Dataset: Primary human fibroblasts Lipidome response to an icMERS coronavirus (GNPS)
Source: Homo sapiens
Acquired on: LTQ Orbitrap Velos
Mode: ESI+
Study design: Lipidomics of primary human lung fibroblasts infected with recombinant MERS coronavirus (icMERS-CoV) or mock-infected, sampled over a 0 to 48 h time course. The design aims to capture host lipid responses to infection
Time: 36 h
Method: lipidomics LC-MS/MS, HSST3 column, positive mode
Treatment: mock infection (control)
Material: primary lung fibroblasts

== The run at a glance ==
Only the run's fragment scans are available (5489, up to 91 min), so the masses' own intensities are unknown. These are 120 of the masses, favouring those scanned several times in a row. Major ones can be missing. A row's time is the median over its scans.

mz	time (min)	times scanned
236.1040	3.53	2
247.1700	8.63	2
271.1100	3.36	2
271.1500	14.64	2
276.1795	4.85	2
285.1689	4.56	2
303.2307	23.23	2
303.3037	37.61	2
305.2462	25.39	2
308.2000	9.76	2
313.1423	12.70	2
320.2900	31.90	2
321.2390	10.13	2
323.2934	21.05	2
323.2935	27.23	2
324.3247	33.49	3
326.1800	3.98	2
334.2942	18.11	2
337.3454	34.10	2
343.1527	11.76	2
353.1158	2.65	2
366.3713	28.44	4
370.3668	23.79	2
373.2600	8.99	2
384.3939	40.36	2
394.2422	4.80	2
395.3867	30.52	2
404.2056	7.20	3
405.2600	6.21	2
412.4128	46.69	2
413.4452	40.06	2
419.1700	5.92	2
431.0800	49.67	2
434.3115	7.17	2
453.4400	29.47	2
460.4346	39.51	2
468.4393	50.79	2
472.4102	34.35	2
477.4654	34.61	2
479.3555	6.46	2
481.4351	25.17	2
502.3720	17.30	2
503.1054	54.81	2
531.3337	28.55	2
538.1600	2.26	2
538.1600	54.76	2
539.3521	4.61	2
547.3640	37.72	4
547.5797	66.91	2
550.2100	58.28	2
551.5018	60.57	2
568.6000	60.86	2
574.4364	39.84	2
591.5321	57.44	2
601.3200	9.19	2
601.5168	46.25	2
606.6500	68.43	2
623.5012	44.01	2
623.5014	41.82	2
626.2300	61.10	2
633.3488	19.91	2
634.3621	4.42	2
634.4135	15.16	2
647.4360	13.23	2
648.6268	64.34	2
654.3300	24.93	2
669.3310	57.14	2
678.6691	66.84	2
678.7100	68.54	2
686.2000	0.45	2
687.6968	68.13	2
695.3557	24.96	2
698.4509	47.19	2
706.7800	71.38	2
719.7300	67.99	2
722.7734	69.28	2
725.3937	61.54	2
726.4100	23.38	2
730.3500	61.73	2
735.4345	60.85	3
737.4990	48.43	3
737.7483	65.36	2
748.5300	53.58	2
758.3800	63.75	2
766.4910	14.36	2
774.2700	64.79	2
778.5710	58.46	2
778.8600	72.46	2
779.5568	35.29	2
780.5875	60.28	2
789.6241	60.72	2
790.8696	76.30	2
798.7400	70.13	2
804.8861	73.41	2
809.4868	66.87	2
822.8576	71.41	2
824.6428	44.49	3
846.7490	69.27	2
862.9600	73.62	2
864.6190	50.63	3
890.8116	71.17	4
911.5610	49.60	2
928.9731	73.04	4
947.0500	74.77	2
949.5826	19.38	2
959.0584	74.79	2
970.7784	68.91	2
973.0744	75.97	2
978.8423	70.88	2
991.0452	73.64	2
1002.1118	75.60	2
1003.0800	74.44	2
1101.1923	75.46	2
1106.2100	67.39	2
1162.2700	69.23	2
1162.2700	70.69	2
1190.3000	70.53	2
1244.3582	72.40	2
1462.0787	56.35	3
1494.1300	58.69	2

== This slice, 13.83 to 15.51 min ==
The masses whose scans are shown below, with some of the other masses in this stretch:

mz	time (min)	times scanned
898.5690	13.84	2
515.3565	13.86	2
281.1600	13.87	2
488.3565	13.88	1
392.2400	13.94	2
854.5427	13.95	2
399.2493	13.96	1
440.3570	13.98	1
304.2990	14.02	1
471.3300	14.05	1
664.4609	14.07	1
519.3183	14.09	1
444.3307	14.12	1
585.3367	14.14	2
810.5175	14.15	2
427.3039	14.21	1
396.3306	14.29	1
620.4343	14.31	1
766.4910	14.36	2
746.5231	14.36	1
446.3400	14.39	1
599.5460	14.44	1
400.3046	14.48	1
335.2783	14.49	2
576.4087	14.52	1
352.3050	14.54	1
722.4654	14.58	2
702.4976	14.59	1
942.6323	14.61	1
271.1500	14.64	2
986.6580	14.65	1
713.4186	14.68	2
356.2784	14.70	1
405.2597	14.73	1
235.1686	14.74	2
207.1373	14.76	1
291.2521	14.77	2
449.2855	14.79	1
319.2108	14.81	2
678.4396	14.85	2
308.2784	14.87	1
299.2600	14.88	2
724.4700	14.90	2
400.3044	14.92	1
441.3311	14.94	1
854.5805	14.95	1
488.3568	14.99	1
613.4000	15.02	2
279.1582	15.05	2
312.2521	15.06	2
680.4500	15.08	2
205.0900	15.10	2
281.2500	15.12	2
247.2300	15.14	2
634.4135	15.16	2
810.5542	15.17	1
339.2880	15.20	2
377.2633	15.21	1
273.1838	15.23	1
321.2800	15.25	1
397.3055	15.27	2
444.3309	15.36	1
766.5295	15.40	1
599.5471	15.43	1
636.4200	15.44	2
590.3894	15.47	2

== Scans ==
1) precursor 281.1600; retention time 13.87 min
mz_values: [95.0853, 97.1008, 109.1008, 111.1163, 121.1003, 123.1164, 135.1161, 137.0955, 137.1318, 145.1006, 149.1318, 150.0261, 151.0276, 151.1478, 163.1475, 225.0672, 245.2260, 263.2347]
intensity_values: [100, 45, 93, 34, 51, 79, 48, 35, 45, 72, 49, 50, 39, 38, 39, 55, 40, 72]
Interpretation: Fragments with one fitting formula: 163.1475 C12H19+, 149.1318 C11H17+, 145.1006 C11H13+, 137.1318 C10H17+, 135.1161 C10H15+, 121.1003 C9H13+, 111.1163 C8H15+, 97.1008 C7H13+. Formula candidates: C13H21N4O3+, score 0.14.

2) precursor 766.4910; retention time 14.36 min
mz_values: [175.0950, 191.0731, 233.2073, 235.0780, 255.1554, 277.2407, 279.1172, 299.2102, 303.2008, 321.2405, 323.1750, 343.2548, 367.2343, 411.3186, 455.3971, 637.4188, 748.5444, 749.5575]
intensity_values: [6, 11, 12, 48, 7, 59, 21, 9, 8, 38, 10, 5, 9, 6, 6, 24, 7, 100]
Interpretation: Ion formula C38H72NO14+; adduct and structure open. A better scan would help confirm this.

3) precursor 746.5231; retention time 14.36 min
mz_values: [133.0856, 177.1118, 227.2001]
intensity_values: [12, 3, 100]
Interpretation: Tentatively CCCCCCCCCCCC(=O)OCCOCCOCCOCCOCCOCCOCCOCCOCCOCCOCCOCCO or a related isomer (C36H72O14, [M+NH4]+). Confidence 0.51. Likely class: Fatty Acyls.
Peak assignments:
  133.0856 C6H13O3+
  227.2001 C14H27O2+
Possible structures for C36H72O14 [M+NH4]+ (probability):
  CCCCCCCCCCCC(=O)OCCOCCOCCOCCOCCOCCOCCOCCOCCOCCOCCOCCO, p=0.40
  not listed, p=0.60

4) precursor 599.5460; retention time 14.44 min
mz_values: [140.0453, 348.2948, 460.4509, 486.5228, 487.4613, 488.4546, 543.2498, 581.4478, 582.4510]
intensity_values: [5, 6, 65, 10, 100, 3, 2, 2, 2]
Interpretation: Formula candidates: C39H71N2O2+, score 0.33.

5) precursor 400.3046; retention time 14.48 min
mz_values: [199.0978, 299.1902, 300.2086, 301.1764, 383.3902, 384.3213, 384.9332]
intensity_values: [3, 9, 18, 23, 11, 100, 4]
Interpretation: Best ion formula, uncertain: C22H42NO5+. A better scan would help confirm this. Much of the strong signal is not assigned to this ion.

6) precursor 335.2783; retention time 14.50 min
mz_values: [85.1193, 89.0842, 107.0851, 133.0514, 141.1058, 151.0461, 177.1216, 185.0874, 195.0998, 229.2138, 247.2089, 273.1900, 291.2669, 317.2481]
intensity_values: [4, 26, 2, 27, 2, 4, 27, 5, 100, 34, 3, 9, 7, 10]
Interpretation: Ion formula C18H39O5+; adduct and structure open. A better scan would help confirm this. Much of the strong signal is not assigned to this ion.

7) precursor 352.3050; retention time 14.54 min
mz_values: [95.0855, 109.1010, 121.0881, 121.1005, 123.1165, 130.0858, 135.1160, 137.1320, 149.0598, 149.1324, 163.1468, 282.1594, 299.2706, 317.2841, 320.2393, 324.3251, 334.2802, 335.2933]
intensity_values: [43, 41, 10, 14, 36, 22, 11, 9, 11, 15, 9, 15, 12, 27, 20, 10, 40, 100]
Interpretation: Best ion formula, uncertain: C18H42NO5+. Another ion of the same compound would help confirm this.

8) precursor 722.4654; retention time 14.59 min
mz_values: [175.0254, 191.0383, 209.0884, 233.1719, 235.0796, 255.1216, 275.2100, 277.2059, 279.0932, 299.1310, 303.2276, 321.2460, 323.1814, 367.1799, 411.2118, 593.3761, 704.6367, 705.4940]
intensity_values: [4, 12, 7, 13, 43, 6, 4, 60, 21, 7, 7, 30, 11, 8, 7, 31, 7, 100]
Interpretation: Ion formula C36H68NO13+; adduct and structure open. A better scan would help confirm this.

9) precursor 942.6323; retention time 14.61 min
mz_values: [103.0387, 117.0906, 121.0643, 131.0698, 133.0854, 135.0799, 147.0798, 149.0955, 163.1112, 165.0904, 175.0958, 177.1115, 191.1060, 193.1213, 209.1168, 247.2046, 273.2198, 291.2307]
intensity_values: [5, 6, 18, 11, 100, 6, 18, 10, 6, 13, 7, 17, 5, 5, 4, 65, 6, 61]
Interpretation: Tentatively CCCCCCCCCc1ccc(OCCOCCOCCOCCOCCOCCOCCOCCOCCOCCOCCOCCOCCOCCOCCOCCO)cc1 or a related isomer (C47H88O17, [M+NH4]+). Confidence 0.51.
Peak assignments:
  103.0387 C4H7O3+
  117.0906 C6H13O2+
  121.0643 C8H9O+
  131.0698 C6H11O3+
  133.0854 C6H13O3+
  135.0799 C9H11O+
  147.0798 C10H11O+
  149.0955 C10H13O+
  163.1112 C11H15O+
  165.0904 C10H13O2+
  175.0958 C8H15O4+
  177.1115 C8H17O4+
  191.1060 C12H15O2+
  193.1213 C12H17O2+
  209.1168 C12H17O3+
  247.2046 C17H27O+
  273.2198 C19H29O+
  291.2307 C19H31O2+
Possible structures for C47H88O17 [M+NH4]+ (probability):
  CCCCCCCCCc1ccc(OCCOCCOCCOCCOCCOCCOCCOCCOCCOCCOCCOCCOCCOCCOCCOCCO)cc1, p=0.19
  CCCCCC(C)(CC)c1ccc(OCCOCCOCCOCCOCCOCCOCCOCCOCCOCCOCCOCCOCCOCCOCCOCCO)cc1, p=0.05
  CCCCCCC(C)(C)c1ccc(OCCOCCOCCOCCOCCOCCOCCOCCOCCOCCOCCOCCOCCOCCOCCOCCO)cc1, p=0.04
  CCCC(C)(CC(C)C)c1ccc(OCCOCCOCCOCCOCCOCCOCCOCCOCCOCCOCCOCCOCCOCCOCCOCCO)cc1, p=0.03
  not listed, p=0.69

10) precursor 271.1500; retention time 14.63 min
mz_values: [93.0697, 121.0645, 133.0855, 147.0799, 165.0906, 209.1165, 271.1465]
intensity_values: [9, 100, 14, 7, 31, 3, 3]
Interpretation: Fragments with one fitting formula: 93.0697 C7H9+. Formula candidates: C12H24NaO5+, score 0.09.

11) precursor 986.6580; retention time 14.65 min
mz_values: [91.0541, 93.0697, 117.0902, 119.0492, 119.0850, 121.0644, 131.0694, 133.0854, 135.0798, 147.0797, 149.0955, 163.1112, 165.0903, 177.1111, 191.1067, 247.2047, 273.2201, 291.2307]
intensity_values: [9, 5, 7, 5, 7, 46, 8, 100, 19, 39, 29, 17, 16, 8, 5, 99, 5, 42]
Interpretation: Tentatively CCCCCCCCCc1ccc(OCCOCCOCCOCCOCCOCCOCCOCCOCCOCCOCCOCCOCCOCCOCCOCCOCCO)cc1 or a related isomer (C49H92O18, [M+NH4]+). Confidence 0.50.
Peak assignments:
  91.0541 C7H7+
  93.0697 C7H9+
  117.0902 C6H13O2+
  119.0492 C8H7O+
  119.0850 C9H11+
  121.0644 C8H9O+
  131.0694 C6H11O3+
  133.0854 C6H13O3+
  135.0798 C9H11O+
  147.0797 C10H11O+
  149.0955 C10H13O+
  163.1112 C11H15O+
  165.0903 C10H13O2+
  177.1111 C8H17O4+
  191.1067 C12H15O2+
  247.2047 C17H27O+
  273.2201 C19H29O+
  291.2307 C19H31O2+
Possible structures for C49H92O18 [M+NH4]+ (probability):
  CCCCCCCCCc1ccc(OCCOCCOCCOCCOCCOCCOCCOCCOCCOCCOCCOCCOCCOCCOCCOCCOCCO)cc1, p=0.35
  not listed, p=0.65

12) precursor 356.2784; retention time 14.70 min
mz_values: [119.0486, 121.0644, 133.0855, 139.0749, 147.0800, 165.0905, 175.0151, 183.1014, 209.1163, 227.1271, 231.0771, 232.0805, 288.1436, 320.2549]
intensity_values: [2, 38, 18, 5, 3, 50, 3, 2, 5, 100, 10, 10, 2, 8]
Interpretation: Tentatively CC(C)(C)CC(C)(C)c1ccc(OCCOCCOCCO)cc1 or a related isomer (C20H34O4, [M+NH4]+). Confidence 0.52. Likely class: Benzene and substituted derivatives.
Peak assignments:
  121.0644 C8H9O+
  139.0749 C8H11O2+
  165.0905 C10H13O2+
  227.1271 C12H19O4+
Possible structures for C20H34O4 [M+NH4]+ (probability):
  CC(C)(C)CC(C)(C)c1ccc(OCCOCCOCCO)cc1, p=0.46
  CCCCCC(C)(C)c1ccc(OCCOCCOCCO)cc1, p=0.06
  not listed, p=0.48

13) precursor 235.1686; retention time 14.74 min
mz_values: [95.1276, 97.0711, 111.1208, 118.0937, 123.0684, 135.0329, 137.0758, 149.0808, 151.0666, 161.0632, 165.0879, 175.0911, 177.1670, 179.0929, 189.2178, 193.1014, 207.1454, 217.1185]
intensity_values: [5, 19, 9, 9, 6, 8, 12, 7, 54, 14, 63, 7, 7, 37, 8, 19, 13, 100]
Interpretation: Ion formula C15H23O2+; adduct and structure open. A better scan would help confirm this. Much of the strong signal is not assigned to this ion.

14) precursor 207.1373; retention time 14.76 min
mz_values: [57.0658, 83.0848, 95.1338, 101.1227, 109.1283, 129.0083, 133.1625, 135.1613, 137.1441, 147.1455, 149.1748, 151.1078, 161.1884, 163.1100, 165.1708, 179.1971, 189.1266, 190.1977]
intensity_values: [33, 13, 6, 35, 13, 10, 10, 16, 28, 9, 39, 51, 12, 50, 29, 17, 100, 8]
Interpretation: Ion C13H19O2+, likely [M+H]+ of C13H18O2; structure open. Much of the strong signal is not assigned to this ion.

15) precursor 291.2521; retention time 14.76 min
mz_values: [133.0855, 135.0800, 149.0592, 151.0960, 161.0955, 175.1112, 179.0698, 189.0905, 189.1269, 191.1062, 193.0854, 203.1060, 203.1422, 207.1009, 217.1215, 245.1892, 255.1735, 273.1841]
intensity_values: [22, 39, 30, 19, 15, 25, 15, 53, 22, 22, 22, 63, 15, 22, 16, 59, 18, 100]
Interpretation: No confident match or formula.

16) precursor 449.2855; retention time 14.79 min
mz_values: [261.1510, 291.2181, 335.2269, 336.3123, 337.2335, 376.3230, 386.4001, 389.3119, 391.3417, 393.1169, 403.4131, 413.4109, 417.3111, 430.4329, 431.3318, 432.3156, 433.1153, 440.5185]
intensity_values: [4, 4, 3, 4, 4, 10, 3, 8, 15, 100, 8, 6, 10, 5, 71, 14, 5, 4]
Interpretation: Ion formula C24H42NaO6+; adduct and structure open. Another ion of the same compound would help confirm this. Much of the strong signal is not assigned to this ion.

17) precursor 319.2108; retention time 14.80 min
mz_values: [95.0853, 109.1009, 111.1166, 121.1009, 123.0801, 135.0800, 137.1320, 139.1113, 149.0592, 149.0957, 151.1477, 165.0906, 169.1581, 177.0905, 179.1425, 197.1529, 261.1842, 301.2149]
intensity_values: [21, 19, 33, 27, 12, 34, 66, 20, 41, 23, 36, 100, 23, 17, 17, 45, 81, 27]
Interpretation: Fragments with one fitting formula: 151.1477 C11H19+, 137.1320 C10H17+, 121.1009 C9H13+, 111.1166 C8H15+, 109.1009 C8H13+, 95.0853 C7H11+. Formula candidates: C17H27N4O2+, score 0.13.

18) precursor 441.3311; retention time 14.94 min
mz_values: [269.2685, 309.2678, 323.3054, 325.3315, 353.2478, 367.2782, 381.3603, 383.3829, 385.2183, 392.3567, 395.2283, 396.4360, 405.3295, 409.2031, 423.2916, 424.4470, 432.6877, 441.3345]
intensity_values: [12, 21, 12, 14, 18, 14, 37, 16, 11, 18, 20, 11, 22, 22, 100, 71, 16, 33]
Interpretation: Ion formula C24H45N2O5+; adduct and structure open. Another ion of the same compound would help confirm this. Much of the strong signal is not assigned to this ion.

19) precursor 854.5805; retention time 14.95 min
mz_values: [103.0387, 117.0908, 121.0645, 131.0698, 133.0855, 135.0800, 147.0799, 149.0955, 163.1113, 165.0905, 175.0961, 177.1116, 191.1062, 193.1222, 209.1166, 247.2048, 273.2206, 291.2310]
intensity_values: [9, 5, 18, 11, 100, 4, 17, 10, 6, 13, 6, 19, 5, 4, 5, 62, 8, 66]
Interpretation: Tentatively CCCCCCCCCc1ccc(OCCOCCOCCOCCOCCOCCOCCOCCOCCOCCOCCOCCOCCOCCO)cc1 or a related isomer (C43H80O15, [M+NH4]+). Confidence 0.52. Likely class: Phenol ethers.
Peak assignments:
  103.0387 C4H7O3+
  117.0908 C6H13O2+
  121.0645 C8H9O+
  131.0698 C6H11O3+
  133.0855 C6H13O3+
  135.0800 C9H11O+
  147.0799 C10H11O+
  149.0955 C10H13O+
  163.1113 C11H15O+
  165.0905 C10H13O2+
  175.0961 C8H15O4+
  177.1116 C8H17O4+
  191.1062 C12H15O2+
  193.1222 C12H17O2+
  209.1166 C12H17O3+
  247.2048 C17H27O+
  273.2206 C19H29O+
  291.2310 C19H31O2+
Possible structures for C43H80O15 [M+NH4]+ (probability):
  CCCCCCCCCc1ccc(OCCOCCOCCOCCOCCOCCOCCOCCOCCOCCOCCOCCOCCOCCO)cc1, p=0.15
  CCC(C)CCC(CC)c1ccc(OCCOCCOCCOCCOCCOCCOCCOCCOCCOCCOCCOCCOCCOCCO)cc1, p=0.04
  CCCCCCC(C)(C)c1ccc(OCCOCCOCCOCCOCCOCCOCCOCCOCCOCCOCCOCCOCCOCCO)cc1, p=0.03
  not listed, p=0.78

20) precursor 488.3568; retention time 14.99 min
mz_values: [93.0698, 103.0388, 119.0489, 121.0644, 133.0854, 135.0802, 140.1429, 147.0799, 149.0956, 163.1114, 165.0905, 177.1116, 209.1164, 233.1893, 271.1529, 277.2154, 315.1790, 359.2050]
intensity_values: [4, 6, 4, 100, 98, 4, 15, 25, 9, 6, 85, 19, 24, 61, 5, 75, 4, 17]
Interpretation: Tentatively CC(C)(C)CC(C)(C)c1ccc(OCCOCCOCCOCCOCCOCCO)cc1 or a related isomer (C26H46O7, [M+NH4]+). Confidence 0.53. Likely class: Benzene and substituted derivatives.
Peak assignments:
  103.0388 C4H7O3+
  119.0489 C8H7O+
  121.0644 C8H9O+
  147.0799 C10H11O+
  149.0956 C10H13O+
  163.1114 C11H15O+
  165.0905 C10H13O2+
  209.1164 C12H17O3+
  233.1893 C16H25O+
  271.1529 C14H23O5+
  359.2050 C18H31O7+
Possible structures for C26H46O7 [M+NH4]+ (probability):
  CC(C)(C)CC(C)(C)c1ccc(OCCOCCOCCOCCOCCOCCO)cc1, p=0.41
  not listed, p=0.59

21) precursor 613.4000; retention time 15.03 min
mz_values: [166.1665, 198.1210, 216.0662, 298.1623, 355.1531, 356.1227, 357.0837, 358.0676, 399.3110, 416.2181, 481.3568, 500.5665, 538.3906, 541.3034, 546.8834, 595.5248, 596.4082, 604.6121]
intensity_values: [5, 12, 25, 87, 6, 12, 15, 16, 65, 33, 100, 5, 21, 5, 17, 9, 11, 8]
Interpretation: Ion C32H57N2O9+, likely [M+H]+ of C32H56N2O9; structure open. A better scan would help confirm this. Confidence 0.72.
Peak assignments:
  216.0662 C12H10NO3+
  298.1623 C15H24NO5+
  356.1227 C15H20N2O8+•
  399.3110 C23H43O5+

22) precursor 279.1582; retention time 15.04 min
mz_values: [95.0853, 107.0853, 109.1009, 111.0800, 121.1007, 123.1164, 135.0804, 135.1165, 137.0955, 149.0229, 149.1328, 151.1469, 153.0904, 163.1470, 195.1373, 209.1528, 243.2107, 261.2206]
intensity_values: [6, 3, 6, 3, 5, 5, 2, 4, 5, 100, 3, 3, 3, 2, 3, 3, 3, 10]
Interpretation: Ion C16H23O4+, likely [M+H]+ of C16H22O4; structure open. Confidence 0.92. Likely class: Benzene and substituted derivatives.
Peak assignments:
  95.0853 C7H11+
  109.1009 C8H13+
  121.1007 C9H13+
  123.1164 C9H15+
  137.0955 C9H13O+
  149.0229 C8H5O3+

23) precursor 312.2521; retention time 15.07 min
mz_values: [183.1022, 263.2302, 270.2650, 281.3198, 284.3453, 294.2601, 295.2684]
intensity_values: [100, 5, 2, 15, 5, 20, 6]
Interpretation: Best ion formula, uncertain: C18H34NO3+. Confidence 0.74.
Peak assignments:
  183.1022 C10H15O3+

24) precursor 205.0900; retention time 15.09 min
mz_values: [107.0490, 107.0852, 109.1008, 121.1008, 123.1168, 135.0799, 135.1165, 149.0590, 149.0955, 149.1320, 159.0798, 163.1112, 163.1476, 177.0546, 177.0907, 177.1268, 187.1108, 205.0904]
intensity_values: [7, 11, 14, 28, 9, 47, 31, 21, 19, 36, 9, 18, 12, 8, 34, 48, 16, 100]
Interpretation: Fragments with one fitting formula: 123.1168 C9H15+, 109.1008 C8H13+.

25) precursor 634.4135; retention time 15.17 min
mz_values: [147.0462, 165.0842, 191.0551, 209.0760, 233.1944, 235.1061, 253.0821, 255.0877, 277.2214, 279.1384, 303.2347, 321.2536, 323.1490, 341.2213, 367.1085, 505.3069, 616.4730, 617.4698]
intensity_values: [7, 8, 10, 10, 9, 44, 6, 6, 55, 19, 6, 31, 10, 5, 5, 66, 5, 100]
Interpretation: Ion formula C32H60NO11+; adduct and structure open. A better scan would help confirm this. Much of the strong signal is not assigned to this ion.

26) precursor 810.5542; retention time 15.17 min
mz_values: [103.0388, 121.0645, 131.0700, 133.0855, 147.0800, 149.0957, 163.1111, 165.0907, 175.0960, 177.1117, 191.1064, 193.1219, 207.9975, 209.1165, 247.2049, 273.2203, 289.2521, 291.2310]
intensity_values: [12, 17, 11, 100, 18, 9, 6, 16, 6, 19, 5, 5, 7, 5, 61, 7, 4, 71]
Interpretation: Tentatively CCCCCCCCCc1ccc(OCCOCCOCCOCCOCCOCCOCCOCCOCCOCCOCCOCCOCCO)cc1 or a related isomer (C41H76O14, [M+NH4]+). Confidence 0.53. Likely class: Phenol ethers.
Peak assignments:
  103.0388 C4H7O3+
  121.0645 C8H9O+
  131.0700 C6H11O3+
  133.0855 C6H13O3+
  147.0800 C10H11O+
  149.0957 C10H13O+
  163.1111 C11H15O+
  165.0907 C10H13O2+
  175.0960 C8H15O4+
  177.1117 C8H17O4+
  191.1064 C12H15O2+
  193.1219 C12H17O2+
  209.1165 C12H17O3+
  247.2049 C17H27O+
  273.2203 C19H29O+
  289.2521 C20H33O+
  291.2310 C19H31O2+
Possible structures for C41H76O14 [M+NH4]+ (probability):
  CCCCCCCCCc1ccc(OCCOCCOCCOCCOCCOCCOCCOCCOCCOCCOCCOCCOCCO)cc1, p=0.28
  CCC(C)CCC(CC)c1ccc(OCCOCCOCCOCCOCCOCCOCCOCCOCCOCCOCCOCCOCCO)cc1, p=0.06
  CCCCCCC(C)(C)c1ccc(OCCOCCOCCOCCOCCOCCOCCOCCOCCOCCOCCOCCOCCO)cc1, p=0.05
  CCCCCC(C)(CC)c1ccc(OCCOCCOCCOCCOCCOCCOCCOCCOCCOCCOCCOCCOCCO)cc1, p=0.04
  not listed, p=0.57

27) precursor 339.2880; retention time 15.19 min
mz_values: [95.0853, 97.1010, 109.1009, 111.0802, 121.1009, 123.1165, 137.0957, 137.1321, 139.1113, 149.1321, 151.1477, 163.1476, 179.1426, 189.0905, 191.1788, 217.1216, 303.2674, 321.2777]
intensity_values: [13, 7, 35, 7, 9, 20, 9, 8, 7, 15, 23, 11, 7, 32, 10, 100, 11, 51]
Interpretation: Ion formula C21H39O3+; adduct and structure open. Confidence 0.99.
Peak assignments:
  95.0853 C7H11+
  97.1010 C7H13+
  109.1009 C8H13+
  111.0802 C7H11O+
  121.1009 C9H13+
  123.1165 C9H15+
  137.0957 C9H13O+
  137.1321 C10H17+
  139.1113 C9H15O+
  149.1321 C11H17+
  151.1477 C11H19+
  163.1476 C12H19+
  179.1426 C12H19O+
  191.1788 C14H23+
  303.2674 C21H35O+
  321.2777 C21H37O2+

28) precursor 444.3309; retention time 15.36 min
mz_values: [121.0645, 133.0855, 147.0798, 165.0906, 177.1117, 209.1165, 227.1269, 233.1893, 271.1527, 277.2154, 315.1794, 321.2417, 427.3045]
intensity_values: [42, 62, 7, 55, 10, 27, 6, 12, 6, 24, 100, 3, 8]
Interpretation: [M+NH4]+ of C24H42O6; best candidate, uncertain: CC(C)(C)CC(C)(C)c1ccc(OCCOCCOCCOCCOCCO)cc1. Confidence 0.58. Likely class: Benzene and substituted derivatives.
Peak assignments:
  121.0645 C8H9O+
  147.0798 C10H11O+
  165.0906 C10H13O2+
  209.1165 C12H17O3+
  227.1269 C12H19O4+
  233.1893 C16H25O+
  271.1527 C14H23O5+
  315.1794 C16H27O6+
  427.3045 C24H43O6+
Possible structures for C24H42O6 [M+NH4]+ (probability):
  CC(C)(C)CC(C)(C)c1ccc(OCCOCCOCCOCCOCCO)cc1, p=0.58
  CCCCCC(C)(C)c1ccc(OCCOCCOCCOCCOCCO)cc1, p=0.04
  not listed, p=0.38

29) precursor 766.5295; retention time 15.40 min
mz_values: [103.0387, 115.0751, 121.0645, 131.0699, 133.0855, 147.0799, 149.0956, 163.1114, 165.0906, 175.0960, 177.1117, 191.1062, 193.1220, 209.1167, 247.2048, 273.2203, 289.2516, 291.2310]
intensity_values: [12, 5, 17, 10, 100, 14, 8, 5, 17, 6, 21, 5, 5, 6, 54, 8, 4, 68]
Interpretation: Tentatively CCCCCCCCCc1ccc(OCCOCCOCCOCCOCCOCCOCCOCCOCCOCCOCCOCCO)cc1 or a related isomer (C39H72O13, [M+NH4]+). Confidence 0.53. Likely class: Phenol ethers.
Peak assignments:
  103.0387 C4H7O3+
  115.0751 C6H11O2+
  121.0645 C8H9O+
  131.0699 C6H11O3+
  133.0855 C6H13O3+
  147.0799 C10H11O+
  149.0956 C10H13O+
  163.1114 C11H15O+
  165.0906 C10H13O2+
  175.0960 C8H15O4+
  177.1117 C8H17O4+
  191.1062 C12H15O2+
  193.1220 C12H17O2+
  209.1167 C12H17O3+
  247.2048 C17H27O+
  273.2203 C19H29O+
  289.2516 C20H33O+
  291.2310 C19H31O2+
Possible structures for C39H72O13 [M+NH4]+ (probability):
  CCCCCCCCCc1ccc(OCCOCCOCCOCCOCCOCCOCCOCCOCCOCCOCCOCCO)cc1, p=0.25
  CCC(C)CCC(CC)c1ccc(OCCOCCOCCOCCOCCOCCOCCOCCOCCOCCOCCOCCO)cc1, p=0.04
  CCCCCCC(C)(C)c1ccc(OCCOCCOCCOCCOCCOCCOCCOCCOCCOCCOCCOCCO)cc1, p=0.03
  not listed, p=0.68

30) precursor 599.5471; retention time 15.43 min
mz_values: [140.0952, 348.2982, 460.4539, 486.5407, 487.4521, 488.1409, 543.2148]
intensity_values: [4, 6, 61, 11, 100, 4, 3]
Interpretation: Best ion formula, uncertain: C35H67N8+. A better scan would help confirm this.

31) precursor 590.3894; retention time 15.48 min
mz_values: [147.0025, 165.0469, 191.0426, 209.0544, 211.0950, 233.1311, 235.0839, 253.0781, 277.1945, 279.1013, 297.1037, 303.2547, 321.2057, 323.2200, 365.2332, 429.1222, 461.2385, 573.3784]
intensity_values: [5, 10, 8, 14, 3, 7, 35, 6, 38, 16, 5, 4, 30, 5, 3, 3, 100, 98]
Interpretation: Ion formula C30H56NO10+; adduct and structure open. Confidence 0.97. Likely class: Benzene and substituted derivatives. A better scan would help confirm this.
Peak assignments:
  233.1311 C18H17+
  235.0839 C12H13NO4+•
  277.1945 C21H25+
  279.1013 C18H15O3+
  321.2057 C19H29O4+
  323.2200 C19H31O4+
  461.2385 C22H37O10+

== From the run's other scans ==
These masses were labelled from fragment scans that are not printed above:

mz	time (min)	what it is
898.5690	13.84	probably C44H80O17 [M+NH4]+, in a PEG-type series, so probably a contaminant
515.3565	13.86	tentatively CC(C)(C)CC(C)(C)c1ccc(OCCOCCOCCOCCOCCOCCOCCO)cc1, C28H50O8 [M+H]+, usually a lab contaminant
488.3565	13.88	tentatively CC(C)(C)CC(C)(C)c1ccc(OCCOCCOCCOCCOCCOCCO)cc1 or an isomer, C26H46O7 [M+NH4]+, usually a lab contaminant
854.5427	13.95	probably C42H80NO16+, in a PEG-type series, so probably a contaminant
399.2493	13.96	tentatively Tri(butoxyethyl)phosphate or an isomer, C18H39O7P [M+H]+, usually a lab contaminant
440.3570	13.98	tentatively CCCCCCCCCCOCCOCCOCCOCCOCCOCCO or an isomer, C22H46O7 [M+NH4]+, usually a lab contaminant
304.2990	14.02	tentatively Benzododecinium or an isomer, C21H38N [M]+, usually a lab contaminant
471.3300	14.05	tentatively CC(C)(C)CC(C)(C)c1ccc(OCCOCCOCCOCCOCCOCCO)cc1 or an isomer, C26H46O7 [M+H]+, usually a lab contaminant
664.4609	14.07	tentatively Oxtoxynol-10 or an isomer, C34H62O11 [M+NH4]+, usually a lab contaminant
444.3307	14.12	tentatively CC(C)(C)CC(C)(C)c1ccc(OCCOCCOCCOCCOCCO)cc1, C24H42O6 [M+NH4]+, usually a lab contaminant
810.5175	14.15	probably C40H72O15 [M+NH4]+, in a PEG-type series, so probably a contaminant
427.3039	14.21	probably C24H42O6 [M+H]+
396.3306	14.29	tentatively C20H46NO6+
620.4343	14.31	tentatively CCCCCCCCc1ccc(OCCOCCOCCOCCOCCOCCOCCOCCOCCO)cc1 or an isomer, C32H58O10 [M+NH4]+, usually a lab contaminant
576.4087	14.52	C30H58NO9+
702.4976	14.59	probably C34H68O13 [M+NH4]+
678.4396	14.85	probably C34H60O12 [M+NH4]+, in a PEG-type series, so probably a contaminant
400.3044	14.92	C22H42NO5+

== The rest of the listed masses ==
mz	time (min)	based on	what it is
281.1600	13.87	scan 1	unknown
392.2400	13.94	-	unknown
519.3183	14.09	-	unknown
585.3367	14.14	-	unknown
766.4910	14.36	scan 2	probably C38H72NO14+, in a PEG-type series, so probably a contaminant
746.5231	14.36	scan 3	tentatively CCCCCCCCCCCC(=O)OCCOCCOCCOCCOCCOCCOCCOCCOCCOCCOCCOCCO or an isomer, C36H72O14 [M+NH4]+, usually a lab contaminant
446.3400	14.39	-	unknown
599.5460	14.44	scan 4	unknown
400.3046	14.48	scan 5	tentatively C22H42NO5+ (the spectrum may be mixed)
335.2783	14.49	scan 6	probably C18H39O5+ (the spectrum may be mixed)
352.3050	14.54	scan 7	tentatively C18H42NO5+
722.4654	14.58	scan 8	probably C36H68NO13+, in a PEG-type series, so probably a contaminant
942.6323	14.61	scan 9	tentatively CCCCCCCCCc1ccc(OCCOCCOCCOCCOCCOCCOCCOCCOCCOCCOCCOCCOCCOCCOCCOCCO)cc1 or an isomer, C47H88O17 [M+NH4]+, usually a lab contaminant
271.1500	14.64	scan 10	unknown
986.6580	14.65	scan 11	tentatively CCCCCCCCCc1ccc(OCCOCCOCCOCCOCCOCCOCCOCCOCCOCCOCCOCCOCCOCCOCCOCCOCCO)cc1 or an isomer, C49H92O18 [M+NH4]+, usually a lab contaminant
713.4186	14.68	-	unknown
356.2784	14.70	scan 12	tentatively CC(C)(C)CC(C)(C)c1ccc(OCCOCCOCCO)cc1 or an isomer, C20H34O4 [M+NH4]+, usually a lab contaminant
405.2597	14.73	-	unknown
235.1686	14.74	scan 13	probably C15H23O2+ (the spectrum may be mixed)
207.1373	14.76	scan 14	probably C13H18O2 [M+H]+ (the spectrum may be mixed)
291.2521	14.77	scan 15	unknown
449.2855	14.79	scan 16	probably C24H42NaO6+ (the spectrum may be mixed)
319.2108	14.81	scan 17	unknown
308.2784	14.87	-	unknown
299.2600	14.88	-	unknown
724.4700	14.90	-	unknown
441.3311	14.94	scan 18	probably C24H45N2O5+ (the spectrum may be mixed)
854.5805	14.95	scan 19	tentatively CCCCCCCCCc1ccc(OCCOCCOCCOCCOCCOCCOCCOCCOCCOCCOCCOCCOCCOCCO)cc1 or an isomer, C43H80O15 [M+NH4]+, usually a lab contaminant
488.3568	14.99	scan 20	tentatively CC(C)(C)CC(C)(C)c1ccc(OCCOCCOCCOCCOCCOCCO)cc1 or an isomer, C26H46O7 [M+NH4]+, usually a lab contaminant
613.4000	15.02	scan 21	probably C32H56N2O9 [M+H]+
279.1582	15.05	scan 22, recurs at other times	probably C16H22O4 [M+H]+ (perhaps background, or a peak's tail)
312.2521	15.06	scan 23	tentatively C18H34NO3+
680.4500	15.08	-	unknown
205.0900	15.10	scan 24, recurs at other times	unknown (perhaps background, or a peak's tail)
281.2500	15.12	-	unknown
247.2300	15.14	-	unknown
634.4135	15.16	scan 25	probably C32H60NO11+ (the spectrum may be mixed), in a PEG-type series, so probably a contaminant
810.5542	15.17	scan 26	tentatively CCCCCCCCCc1ccc(OCCOCCOCCOCCOCCOCCOCCOCCOCCOCCOCCOCCOCCO)cc1 or an isomer, C41H76O14 [M+NH4]+, usually a lab contaminant
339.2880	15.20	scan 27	C21H39O3+
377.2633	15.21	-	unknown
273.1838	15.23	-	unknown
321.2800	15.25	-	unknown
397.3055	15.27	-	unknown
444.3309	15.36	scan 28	tentatively CC(C)(C)CC(C)(C)c1ccc(OCCOCCOCCOCCOCCO)cc1, C24H42O6 [M+NH4]+, usually a lab contaminant
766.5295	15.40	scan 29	tentatively CCCCCCCCCc1ccc(OCCOCCOCCOCCOCCOCCOCCOCCOCCOCCOCCOCCO)cc1 or an isomer, C39H72O13 [M+NH4]+, usually a lab contaminant
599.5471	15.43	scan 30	tentatively C35H67N8+
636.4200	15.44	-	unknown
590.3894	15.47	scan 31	probably C30H56NO10+, in a PEG-type series, so probably a contaminant